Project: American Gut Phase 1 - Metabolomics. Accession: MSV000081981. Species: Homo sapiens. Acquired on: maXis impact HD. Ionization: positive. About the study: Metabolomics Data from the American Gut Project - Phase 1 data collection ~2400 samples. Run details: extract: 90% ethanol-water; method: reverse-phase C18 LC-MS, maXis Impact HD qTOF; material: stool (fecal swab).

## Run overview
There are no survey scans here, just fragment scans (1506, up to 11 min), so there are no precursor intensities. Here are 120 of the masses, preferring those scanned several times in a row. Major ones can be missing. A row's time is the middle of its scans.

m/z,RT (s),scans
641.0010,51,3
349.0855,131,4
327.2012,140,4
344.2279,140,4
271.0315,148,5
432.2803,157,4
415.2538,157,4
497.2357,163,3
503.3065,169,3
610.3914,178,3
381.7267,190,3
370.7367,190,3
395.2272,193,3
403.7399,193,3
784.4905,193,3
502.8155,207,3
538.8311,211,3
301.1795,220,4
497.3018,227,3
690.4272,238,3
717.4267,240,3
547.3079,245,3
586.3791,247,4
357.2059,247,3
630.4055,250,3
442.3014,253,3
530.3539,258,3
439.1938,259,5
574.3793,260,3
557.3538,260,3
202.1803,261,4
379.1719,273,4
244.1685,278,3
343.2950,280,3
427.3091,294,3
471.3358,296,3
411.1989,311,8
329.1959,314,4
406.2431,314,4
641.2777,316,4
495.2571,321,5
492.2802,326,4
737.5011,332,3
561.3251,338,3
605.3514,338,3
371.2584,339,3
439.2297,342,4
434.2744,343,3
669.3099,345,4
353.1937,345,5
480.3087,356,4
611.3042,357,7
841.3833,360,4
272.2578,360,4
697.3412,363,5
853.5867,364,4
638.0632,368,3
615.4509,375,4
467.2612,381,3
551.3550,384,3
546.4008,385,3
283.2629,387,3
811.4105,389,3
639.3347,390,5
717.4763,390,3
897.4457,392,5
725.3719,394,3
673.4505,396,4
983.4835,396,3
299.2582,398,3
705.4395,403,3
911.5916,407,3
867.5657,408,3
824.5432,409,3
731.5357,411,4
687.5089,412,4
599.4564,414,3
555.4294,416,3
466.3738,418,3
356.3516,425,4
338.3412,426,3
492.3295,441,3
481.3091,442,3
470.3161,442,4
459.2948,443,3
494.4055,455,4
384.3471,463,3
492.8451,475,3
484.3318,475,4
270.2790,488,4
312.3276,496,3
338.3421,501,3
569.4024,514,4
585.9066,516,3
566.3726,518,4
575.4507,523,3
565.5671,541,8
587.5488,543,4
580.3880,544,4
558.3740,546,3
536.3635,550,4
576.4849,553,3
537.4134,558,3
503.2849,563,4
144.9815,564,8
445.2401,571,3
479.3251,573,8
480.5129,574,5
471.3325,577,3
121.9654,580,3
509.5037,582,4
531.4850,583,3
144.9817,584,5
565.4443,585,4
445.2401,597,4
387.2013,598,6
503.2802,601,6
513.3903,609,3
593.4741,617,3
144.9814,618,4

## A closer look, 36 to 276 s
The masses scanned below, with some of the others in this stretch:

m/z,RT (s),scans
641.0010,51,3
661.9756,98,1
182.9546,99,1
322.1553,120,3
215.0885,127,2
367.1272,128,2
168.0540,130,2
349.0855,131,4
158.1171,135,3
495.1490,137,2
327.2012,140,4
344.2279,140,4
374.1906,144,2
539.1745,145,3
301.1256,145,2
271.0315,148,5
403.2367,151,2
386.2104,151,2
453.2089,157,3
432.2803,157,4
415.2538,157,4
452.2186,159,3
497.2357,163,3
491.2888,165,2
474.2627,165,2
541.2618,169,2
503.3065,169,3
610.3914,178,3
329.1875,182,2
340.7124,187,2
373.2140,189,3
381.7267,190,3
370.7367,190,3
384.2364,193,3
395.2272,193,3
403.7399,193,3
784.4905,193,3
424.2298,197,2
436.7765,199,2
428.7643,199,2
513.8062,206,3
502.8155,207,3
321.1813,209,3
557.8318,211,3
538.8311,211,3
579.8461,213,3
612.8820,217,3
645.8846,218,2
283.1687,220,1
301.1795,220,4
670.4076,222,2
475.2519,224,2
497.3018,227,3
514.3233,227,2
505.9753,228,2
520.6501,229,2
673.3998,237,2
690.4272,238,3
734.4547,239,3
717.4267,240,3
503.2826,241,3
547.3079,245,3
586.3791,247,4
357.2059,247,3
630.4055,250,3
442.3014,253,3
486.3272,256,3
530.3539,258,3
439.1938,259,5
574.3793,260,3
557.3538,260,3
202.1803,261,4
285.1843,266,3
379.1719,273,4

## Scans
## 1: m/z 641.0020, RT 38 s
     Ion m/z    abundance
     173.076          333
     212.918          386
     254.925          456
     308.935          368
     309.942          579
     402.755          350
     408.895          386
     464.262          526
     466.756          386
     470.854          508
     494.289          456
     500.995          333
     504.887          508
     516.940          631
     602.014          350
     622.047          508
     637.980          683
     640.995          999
Reads as inorganic or metal-containing ion. Estimated probability 0.65.

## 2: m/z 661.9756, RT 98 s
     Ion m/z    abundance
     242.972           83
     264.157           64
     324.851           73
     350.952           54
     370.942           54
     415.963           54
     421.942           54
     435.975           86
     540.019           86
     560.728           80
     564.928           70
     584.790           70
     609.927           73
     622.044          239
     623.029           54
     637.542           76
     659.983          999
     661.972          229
Reads as inorganic or metal-containing ion. Estimated probability 0.65.

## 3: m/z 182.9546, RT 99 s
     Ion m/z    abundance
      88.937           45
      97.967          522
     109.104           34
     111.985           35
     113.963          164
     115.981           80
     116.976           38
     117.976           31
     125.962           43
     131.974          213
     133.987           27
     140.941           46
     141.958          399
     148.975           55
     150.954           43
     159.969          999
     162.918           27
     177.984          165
Reads as inorganic or metal-containing ion. Estimated probability 0.80.

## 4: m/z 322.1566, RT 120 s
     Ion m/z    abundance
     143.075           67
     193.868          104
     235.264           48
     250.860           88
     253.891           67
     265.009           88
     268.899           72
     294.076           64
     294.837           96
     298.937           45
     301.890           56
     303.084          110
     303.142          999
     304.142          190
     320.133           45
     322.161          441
Tentative composition C19H20N3O2+. This scan alone may not settle the call.

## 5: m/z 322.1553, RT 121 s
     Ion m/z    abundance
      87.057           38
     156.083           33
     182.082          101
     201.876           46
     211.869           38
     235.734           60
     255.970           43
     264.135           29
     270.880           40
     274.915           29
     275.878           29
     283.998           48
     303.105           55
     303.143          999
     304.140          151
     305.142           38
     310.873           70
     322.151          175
Tentative composition C19H20N3O2+. This scan alone may not settle the call.

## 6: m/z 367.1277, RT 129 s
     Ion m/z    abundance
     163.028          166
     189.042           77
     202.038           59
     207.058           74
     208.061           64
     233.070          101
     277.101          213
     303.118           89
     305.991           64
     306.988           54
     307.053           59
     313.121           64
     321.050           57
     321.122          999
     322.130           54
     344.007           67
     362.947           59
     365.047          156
C18H18F3N2O3+; most likely C18H17F3N2O3 as [M+H]+. No structure assigned. This scan alone may not settle the call. Estimated probability 0.80.
Structure candidates for C18H17F3N2O3 [M+H]+, most likely first:
- Ridogrel, O=C(O)CCCCON=C(c1cccnc1)c1cccc(C(F)(F)F)c1, p=25%
- something else, p=75%
Assigned peaks:
- 207.058: C7H9F2N2O3+
- 233.070: C15H9N2O+
- 277.101: C16H15F2O2+ (C2H3FN2O lost)
- 303.118: C18H17F2O2+ (HFN2O lost)
- 321.122: C17H16F3N2O+ (CH2O2 lost)

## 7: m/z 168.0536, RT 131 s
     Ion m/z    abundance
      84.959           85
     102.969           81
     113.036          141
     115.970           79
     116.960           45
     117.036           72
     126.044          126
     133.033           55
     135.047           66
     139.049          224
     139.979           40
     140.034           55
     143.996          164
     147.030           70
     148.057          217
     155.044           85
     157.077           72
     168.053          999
Precursor loses C2H2O to 126.044. Low-mass fragments fit 155.044 C6H7N2O3+, 140.034 C6H6NO3+.

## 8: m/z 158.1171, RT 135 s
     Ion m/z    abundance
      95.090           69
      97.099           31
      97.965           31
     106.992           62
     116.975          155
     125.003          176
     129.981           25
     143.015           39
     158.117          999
Tentative composition C8H16NO2+. This scan alone may not settle the call.

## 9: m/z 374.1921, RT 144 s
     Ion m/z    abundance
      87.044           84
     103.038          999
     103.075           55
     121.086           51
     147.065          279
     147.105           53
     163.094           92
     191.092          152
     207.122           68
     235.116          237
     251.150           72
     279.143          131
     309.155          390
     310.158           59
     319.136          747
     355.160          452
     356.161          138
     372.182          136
Low-mass fragments fit 121.086 C5H13O3+, 103.038 C4H7O3+, 87.044 C4H7O2+.

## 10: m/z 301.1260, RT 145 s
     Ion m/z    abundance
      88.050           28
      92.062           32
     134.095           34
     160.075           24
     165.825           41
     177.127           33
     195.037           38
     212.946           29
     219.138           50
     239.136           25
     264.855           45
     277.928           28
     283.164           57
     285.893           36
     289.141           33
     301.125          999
Tentative composition C12H22NaO7+. Another ion of the same compound would help confirm this.

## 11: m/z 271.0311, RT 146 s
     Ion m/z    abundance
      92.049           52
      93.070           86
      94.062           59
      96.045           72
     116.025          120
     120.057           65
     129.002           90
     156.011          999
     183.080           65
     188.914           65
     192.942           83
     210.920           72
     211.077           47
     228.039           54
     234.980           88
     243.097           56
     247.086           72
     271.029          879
Low-mass fragments fit 96.045 C5H6NO+, 92.049 C6H6N+. Ranked ion formulas (unconfirmed): C11H12ClN2O2S+, score 0.10; C9H11N4O2S2+, score 0.08. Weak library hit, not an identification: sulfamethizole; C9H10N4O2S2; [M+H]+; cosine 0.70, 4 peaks.

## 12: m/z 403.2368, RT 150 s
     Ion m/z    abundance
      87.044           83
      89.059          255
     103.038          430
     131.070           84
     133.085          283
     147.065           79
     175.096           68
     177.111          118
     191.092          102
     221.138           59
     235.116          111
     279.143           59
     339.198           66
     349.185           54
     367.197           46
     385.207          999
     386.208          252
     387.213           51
Reads as magnesium adduct ion (MgC14H36N4O6Na+). Estimated probability 0.73.

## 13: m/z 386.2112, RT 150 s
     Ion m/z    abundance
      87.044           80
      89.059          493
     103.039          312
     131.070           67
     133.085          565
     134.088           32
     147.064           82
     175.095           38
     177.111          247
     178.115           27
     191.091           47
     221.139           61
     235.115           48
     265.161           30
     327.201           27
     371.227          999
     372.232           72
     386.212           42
Reads as magnesium adduct ion (MgC13H34N2O9+). This scan alone may not settle the call. Estimated probability 0.73.

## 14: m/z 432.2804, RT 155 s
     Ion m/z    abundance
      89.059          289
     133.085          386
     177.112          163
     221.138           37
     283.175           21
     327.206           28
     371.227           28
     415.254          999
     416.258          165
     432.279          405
Likely Nonaethylene glycol, OCCOCCOCCOCCOCCOCCOCCOCCOCCO (C18H38O10, [M+NH4]+). Estimated probability 0.87. Class: Organooxygen compounds.
Structure candidates for C18H38O10 [M+NH4]+, most likely first:
- Nonaethylene glycol, OCCOCCOCCOCCOCCOCCOCCOCCOCCO, p=87%
- something else, p=13%
Assigned peaks:
- 89.059: C4H9O2+
- 133.085: C6H13O3+
- 177.112: C8H17O4+
- 415.254: C18H39O10+ (NH3 lost)
- 432.279: precursor

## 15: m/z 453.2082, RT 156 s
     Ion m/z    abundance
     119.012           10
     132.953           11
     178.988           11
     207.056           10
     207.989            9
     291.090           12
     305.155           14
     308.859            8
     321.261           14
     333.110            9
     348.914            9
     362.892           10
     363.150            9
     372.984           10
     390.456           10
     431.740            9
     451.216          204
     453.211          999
Appears at about the same time as scan 14, and the two masses fit one molecule, C18H38O10, as [M+NH4]+ there and [M+K]+ here. That would make the ion C18H38KO10+.

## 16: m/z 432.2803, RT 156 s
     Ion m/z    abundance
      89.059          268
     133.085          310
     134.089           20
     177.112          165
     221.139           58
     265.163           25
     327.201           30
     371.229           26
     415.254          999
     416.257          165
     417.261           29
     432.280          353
Likely Nonaethylene glycol, OCCOCCOCCOCCOCCOCCOCCOCCOCCO (C18H38O10, [M+NH4]+). Estimated probability 0.87. Class: Organooxygen compounds.
Structure candidates for C18H38O10 [M+NH4]+, most likely first:
- Nonaethylene glycol, OCCOCCOCCOCCOCCOCCOCCOCCOCCO, p=87%
- something else, p=13%
Assigned peaks:
- 89.059: C4H9O2+
- 133.085: C6H13O3+
- 177.112: C8H17O4+
- 221.139: C10H21O5+
- 415.254: C18H39O10+ (NH3 lost)
- 432.280: precursor

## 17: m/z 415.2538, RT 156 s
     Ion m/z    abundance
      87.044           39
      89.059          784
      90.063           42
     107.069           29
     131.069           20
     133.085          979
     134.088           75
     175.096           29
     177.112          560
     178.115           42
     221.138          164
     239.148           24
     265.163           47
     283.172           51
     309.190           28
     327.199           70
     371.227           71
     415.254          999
Appears at about the same time as scan 14, and the two masses fit one molecule, C18H38O10, as [M+NH4]+ there and [M+H]+ here. Neutral formula C18H38O10 ([M+H]+); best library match Nonaethylene glycol, SMILES OCCOCCOCCOCCOCCOCCOCCOCCOCCO. (Organic oxygen compounds > Organooxygen compounds).
Assigned peaks:
- 87.044: C4H7O2+
- 89.059: C4H9O2+
- 133.085: C6H13O3+
- 175.096: C8H15O4+
- 177.112: C8H17O4+
- 221.138: C10H21O5+
- 239.148: C10H23O6+
- 265.163: C12H25O6+
- 309.190: C14H29O7+
- 327.199: C14H31O8+ (C4H8O2 lost)
- 371.227: C16H35O9+ (C2H4O lost)
- 415.254: precursor

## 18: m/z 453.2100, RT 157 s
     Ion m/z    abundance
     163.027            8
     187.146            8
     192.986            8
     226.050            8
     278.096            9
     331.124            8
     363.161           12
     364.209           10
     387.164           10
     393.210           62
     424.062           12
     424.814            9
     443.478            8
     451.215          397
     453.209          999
Appears at about the same time as scan 14, and together they fit one molecule, C18H38O10, as [M+NH4]+ there and [M+K]+ here. So this ion is probably C18H38KO10+.

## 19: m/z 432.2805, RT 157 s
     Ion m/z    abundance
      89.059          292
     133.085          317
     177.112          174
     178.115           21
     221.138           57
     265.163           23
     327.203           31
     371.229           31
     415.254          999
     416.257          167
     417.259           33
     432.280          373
Likely Nonaethylene glycol, OCCOCCOCCOCCOCCOCCOCCOCCOCCO (C18H38O10, [M+NH4]+). Estimated probability 0.87. Class: Organooxygen compounds.
Structure candidates for C18H38O10 [M+NH4]+, most likely first:
- Nonaethylene glycol, OCCOCCOCCOCCOCCOCCOCCOCCOCCO, p=87%
- something else, p=13%
Assigned peaks:
- 89.059: C4H9O2+
- 133.085: C6H13O3+
- 177.112: C8H17O4+
- 221.138: C10H21O5+
- 415.254: C18H39O10+ (NH3 lost)
- 432.280: precursor

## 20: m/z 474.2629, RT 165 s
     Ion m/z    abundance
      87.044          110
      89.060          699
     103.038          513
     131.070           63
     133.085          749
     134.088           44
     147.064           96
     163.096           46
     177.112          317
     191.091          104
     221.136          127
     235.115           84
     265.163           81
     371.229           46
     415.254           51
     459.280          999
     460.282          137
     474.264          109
Low-mass fragments fit 131.070 C6H11O3+, 103.038 C4H7O3+, 89.060 C4H9O2+, 87.044 C4H7O2+. Commonly read as 89.060 (polyethylene glycol unit), though other structures fit.

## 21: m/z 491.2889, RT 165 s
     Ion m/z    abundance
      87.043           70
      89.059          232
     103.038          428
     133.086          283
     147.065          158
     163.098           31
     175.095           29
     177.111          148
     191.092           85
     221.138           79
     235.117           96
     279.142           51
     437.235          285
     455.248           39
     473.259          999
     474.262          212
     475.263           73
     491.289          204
Tentative composition C28H44O5P+. This spectrum alone may not be enough to confirm it.

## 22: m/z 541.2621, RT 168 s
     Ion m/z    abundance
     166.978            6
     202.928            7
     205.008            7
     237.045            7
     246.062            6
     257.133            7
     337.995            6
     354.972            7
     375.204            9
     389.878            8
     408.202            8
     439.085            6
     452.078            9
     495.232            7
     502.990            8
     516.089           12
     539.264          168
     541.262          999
Tentative composition C22H46KO12+. Another ion of the same compound would help confirm this.

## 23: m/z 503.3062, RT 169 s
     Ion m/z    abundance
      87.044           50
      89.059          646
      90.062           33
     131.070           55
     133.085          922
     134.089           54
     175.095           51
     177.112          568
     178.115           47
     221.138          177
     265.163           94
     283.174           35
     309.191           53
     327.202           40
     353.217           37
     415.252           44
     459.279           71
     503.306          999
undecaethylene glycol, C22H46O12, [M+H]+, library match (level 2). SMILES OCCOCCOCCOCCOCCOCCOCCOCCOCCOCCOCCO. Compound class: Organooxygen compounds.
Assigned peaks:
- 87.044: C4H7O2+
- 89.059: C4H9O2+
- 131.070: C6H11O3+
- 133.085: C6H13O3+
- 175.095: C8H15O4+
- 177.112: C8H17O4+
- 221.138: C10H21O5+
- 265.163: C12H25O6+
- 283.174: C12H27O7+
- 327.202: C14H31O8+
- 503.306: precursor

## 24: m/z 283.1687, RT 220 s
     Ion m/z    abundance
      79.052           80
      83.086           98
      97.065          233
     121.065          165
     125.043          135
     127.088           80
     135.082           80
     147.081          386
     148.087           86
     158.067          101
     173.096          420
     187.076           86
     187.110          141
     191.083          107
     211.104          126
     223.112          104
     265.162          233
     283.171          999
C19H23O2+; most likely C19H22O2 as [M+H]+. No structure assigned.

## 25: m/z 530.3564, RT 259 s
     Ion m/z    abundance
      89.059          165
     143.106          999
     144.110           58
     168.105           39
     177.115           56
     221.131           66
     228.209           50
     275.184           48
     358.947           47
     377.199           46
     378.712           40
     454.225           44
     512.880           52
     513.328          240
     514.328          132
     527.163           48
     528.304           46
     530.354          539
C24H52NO11+; most likely C24H48O11 as [M+NH4]+. No structure assigned. Estimated probability 0.84. Class: Fatty Acyls. This scan alone may not settle the call.
Structure candidates for C24H48O11 [M+NH4]+, most likely first:
- CCCCCC(=O)OCCOCCOCCOCCOCCOCCOCCOCCOCCO, p=35%
- CCC(C)CC(=O)OCCOCCOCCOCCOCCOCCOCCOCCOCCO (in silico), p=5%
- something else, p=60%
Assigned peaks:
- 89.059: C4H9O2+
- 143.106: C8H15O2+
- 221.131: C17H17+
- 275.184: C14H27O5+
- 513.328: C24H49O11+ (NH3 lost)
- 530.354: precursor

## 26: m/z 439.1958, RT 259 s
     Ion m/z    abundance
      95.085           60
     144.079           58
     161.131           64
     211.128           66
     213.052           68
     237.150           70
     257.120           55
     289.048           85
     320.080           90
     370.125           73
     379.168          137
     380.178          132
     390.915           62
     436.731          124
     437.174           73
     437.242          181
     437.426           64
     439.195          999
Tentative composition C20H32NaO9+. This scan alone may not settle the call.

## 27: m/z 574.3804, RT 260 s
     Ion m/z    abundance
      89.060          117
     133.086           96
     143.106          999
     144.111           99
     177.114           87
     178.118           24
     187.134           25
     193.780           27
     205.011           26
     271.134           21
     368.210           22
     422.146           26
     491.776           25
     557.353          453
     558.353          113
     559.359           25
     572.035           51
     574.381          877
Tentatively CCCCCC(=O)OCCOCCOCCOCCOCCOCCOCCOCCOCCOCCO (C26H52O12, [M+NH4]+). Estimated probability 0.69. Class: Fatty Acyls.
Structure candidates for C26H52O12 [M+NH4]+, most likely first:
- CCCCCC(=O)OCCOCCOCCOCCOCCOCCOCCOCCOCCOCCO, p=69%
- CCC(C)(C)C(=O)OCCOCCOCCOCCOCCOCCOCCOCCOCCOCCO, p=4%
- something else, p=27%
Assigned peaks:
- 89.060: C4H9O2+
- 133.086: C6H13O3+
- 143.106: C8H15O2+
- 557.353: C26H53O12+ (NH3 lost)
- 574.381: precursor

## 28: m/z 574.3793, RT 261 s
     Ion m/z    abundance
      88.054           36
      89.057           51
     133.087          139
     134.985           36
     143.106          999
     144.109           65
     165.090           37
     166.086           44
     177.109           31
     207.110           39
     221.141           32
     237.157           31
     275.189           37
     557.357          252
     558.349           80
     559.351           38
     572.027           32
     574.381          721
Tentatively CCCCCC(=O)OCCOCCOCCOCCOCCOCCOCCOCCOCCOCCO (C26H52O12, [M+NH4]+). Estimated probability 0.67. Class: Fatty Acyls.
Structure candidates for C26H52O12 [M+NH4]+, most likely first:
- CCCCCC(=O)OCCOCCOCCOCCOCCOCCOCCOCCOCCOCCO, p=67%
- CCC(C)(C)C(=O)OCCOCCOCCOCCOCCOCCOCCOCCOCCOCCO, p=4%
- something else, p=29%
Assigned peaks:
- 143.106: C8H15O2+
- 166.086: C9H12NO2+
- 558.349: C25H52NO12+ (CH4 lost)
- 574.381: precursor

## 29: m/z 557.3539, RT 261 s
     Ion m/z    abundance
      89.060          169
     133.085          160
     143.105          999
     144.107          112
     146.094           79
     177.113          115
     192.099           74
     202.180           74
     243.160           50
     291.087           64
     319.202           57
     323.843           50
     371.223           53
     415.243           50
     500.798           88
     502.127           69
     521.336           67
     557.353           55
Appears at about the same time as scan 27, and the two masses fit one molecule, C26H52O12, as [M+NH4]+ there and [M+H]+ here. The ion is then C26H53O12+.

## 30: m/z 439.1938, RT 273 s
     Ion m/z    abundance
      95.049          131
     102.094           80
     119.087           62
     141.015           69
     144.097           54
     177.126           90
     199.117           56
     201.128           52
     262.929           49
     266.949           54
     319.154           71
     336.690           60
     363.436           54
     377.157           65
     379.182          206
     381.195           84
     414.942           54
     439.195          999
Tentative composition C20H32NaO9+. This scan alone may not settle the call.

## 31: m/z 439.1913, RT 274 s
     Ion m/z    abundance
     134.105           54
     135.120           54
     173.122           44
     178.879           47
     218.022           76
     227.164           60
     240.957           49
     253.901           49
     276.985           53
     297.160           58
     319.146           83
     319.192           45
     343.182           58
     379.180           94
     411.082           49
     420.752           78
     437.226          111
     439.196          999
Tentative composition C20H32NaO9+. This scan alone may not settle the call.

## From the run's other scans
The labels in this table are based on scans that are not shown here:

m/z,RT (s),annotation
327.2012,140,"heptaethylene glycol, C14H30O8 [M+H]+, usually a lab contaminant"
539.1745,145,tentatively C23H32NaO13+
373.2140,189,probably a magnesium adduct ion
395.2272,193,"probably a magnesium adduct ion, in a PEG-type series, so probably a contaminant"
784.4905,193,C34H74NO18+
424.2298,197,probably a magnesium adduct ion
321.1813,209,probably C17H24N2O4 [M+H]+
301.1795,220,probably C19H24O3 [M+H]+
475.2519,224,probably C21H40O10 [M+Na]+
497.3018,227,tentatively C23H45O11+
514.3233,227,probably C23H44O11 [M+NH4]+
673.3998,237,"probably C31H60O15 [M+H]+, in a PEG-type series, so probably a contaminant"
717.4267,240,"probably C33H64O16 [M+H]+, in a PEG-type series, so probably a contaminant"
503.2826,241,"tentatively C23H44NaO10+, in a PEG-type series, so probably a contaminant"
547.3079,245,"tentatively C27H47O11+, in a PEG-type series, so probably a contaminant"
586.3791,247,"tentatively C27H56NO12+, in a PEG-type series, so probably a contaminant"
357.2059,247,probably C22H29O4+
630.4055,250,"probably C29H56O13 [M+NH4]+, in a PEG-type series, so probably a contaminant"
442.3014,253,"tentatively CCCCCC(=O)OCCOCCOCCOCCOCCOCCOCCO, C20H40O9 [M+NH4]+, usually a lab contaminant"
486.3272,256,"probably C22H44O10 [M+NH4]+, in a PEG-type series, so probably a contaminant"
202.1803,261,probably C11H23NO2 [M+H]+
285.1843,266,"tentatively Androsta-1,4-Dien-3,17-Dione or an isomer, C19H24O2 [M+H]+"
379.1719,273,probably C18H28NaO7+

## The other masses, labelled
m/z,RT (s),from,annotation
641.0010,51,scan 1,probably an inorganic or metal-containing ion
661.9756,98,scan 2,probably an inorganic or metal-containing ion
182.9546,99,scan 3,probably an inorganic or metal-containing ion
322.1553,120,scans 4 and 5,tentatively C19H20N3O2+
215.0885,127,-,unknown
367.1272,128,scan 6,probably C18H17F3N2O3 [M+H]+
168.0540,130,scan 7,unknown
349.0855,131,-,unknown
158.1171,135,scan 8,tentatively C8H16NO2+
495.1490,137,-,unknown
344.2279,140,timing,"probably [M+NH4]+ of the molecule that gives 327.2012 (heptaethylene glycol), usually a lab contaminant"
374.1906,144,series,"probably a PEG-type polymer or detergent, one of a series with steps of C2H4O"
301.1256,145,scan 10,tentatively C12H22NaO7+
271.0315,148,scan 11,unknown
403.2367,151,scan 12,probably a magnesium adduct ion
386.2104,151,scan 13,"probably a magnesium adduct ion, in a PEG-type series, so probably a contaminant"
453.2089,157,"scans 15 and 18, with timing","probably [M+K]+ of the molecule that gives 415.2538 (putatively Nonaethylene glycol), usually a lab contaminant"
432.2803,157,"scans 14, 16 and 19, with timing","probably [M+NH4]+ of the molecule that gives 415.2538 (putatively Nonaethylene glycol), usually a lab contaminant"
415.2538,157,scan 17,"putatively Nonaethylene glycol, C18H38O10 [M+H]+, usually a lab contaminant"
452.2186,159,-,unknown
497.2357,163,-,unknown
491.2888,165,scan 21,tentatively C28H44O5P+
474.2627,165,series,"probably a PEG-type polymer or detergent, one of a series with steps of C2H4O"
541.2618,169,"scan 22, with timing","probably [M+K]+ of the molecule that gives 503.3065 (putatively undecaethylene glycol), usually a lab contaminant"
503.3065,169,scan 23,"putatively undecaethylene glycol, C22H46O12 [M+H]+, usually a lab contaminant"
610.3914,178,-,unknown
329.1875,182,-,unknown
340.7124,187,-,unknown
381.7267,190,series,"probably a PEG-type polymer or detergent, one of a series with steps of C2H4O"
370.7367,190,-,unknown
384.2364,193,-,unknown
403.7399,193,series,"probably a PEG-type polymer or detergent, one of a series with steps of C2H4O"
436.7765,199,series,"probably a PEG-type polymer or detergent, one of a series with steps of C2H4O"
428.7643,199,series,"probably a PEG-type polymer or detergent, one of a series with steps of C2H4O"
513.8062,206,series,"probably a PEG-type polymer or detergent, one of a series with steps of C2H4O"
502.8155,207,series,"probably a PEG-type polymer or detergent, one of a series with steps of C2H4O"
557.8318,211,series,"probably a PEG-type polymer or detergent, one of a series with steps of C2H4O"
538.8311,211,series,"probably a PEG-type polymer or detergent, one of a series with steps of C2H4O"
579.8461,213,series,"probably a PEG-type polymer or detergent, one of a series with steps of C2H4O"
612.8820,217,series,"probably a PEG-type polymer or detergent, one of a series with steps of C2H4O"
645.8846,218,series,"probably a PEG-type polymer or detergent, one of a series with steps of C2H4O"
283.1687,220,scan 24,probably C19H22O2 [M+H]+
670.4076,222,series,"probably a PEG-type polymer or detergent, one of a series with steps of C2H4O"
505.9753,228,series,"probably a PEG-type polymer or detergent, one of a series with steps of C2H4O"
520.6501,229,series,"probably a PEG-type polymer or detergent, one of a series with steps of C2H4O"
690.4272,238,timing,"probably [M+NH4]+ of the molecule that gives 673.3998 (C31H60O15), in a PEG-type series, so probably a contaminant"
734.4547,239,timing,"probably [M+NH4]+ of the molecule that gives 717.4267 (C33H64O16), in a PEG-type series, so probably a contaminant"
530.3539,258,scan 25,"probably C24H48O11 [M+NH4]+, in a PEG-type series, so probably a contaminant"
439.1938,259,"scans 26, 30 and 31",tentatively C20H32NaO9+
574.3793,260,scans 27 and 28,"tentatively CCCCCC(=O)OCCOCCOCCOCCOCCOCCOCCOCCOCCOCCO, C26H52O12 [M+NH4]+, usually a lab contaminant"
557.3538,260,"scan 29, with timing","probably [M+H]+ of the molecule that gives 574.3793 (tentatively CCCCCC(=O)OCCOCCOCCOCCOCCOCCOCCOCCOCCOCCO), usually a lab contaminant"

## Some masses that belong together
- At 140 s, 2 masses probably come from one molecule, heptaethylene glycol (C14H30O8), usually a lab contaminant: 327.2012 [M+H]+ and 344.2279 [M+NH4]+.
- At 157 s, 3 masses probably come from one molecule, putatively Nonaethylene glycol (C18H38O10), usually a lab contaminant: 415.2538 [M+H]+, 432.2803 [M+NH4]+ and 453.2089 [M+K]+.
- At 169 s, 2 masses probably come from one molecule, putatively undecaethylene glycol (C22H46O12), usually a lab contaminant: 503.3065 [M+H]+ and 541.2618 [M+K]+.
- At 237 s, 2 masses probably come from one molecule, C31H60O15, in a PEG-type series, so probably a contaminant: 673.3998 [M+H]+ and 690.4272 [M+NH4]+.
- At 240 s, 2 masses probably come from one molecule, C33H64O16, in a PEG-type series, so probably a contaminant: 717.4267 [M+H]+ and 734.4547 [M+NH4]+.
- At 260 s, 2 masses probably come from one molecule, tentatively CCCCCC(=O)OCCOCCOCCOCCOCCOCCOCCOCCOCCOCCO (C26H52O12), usually a lab contaminant: 574.3793 [M+NH4]+ and 557.3538 [M+H]+.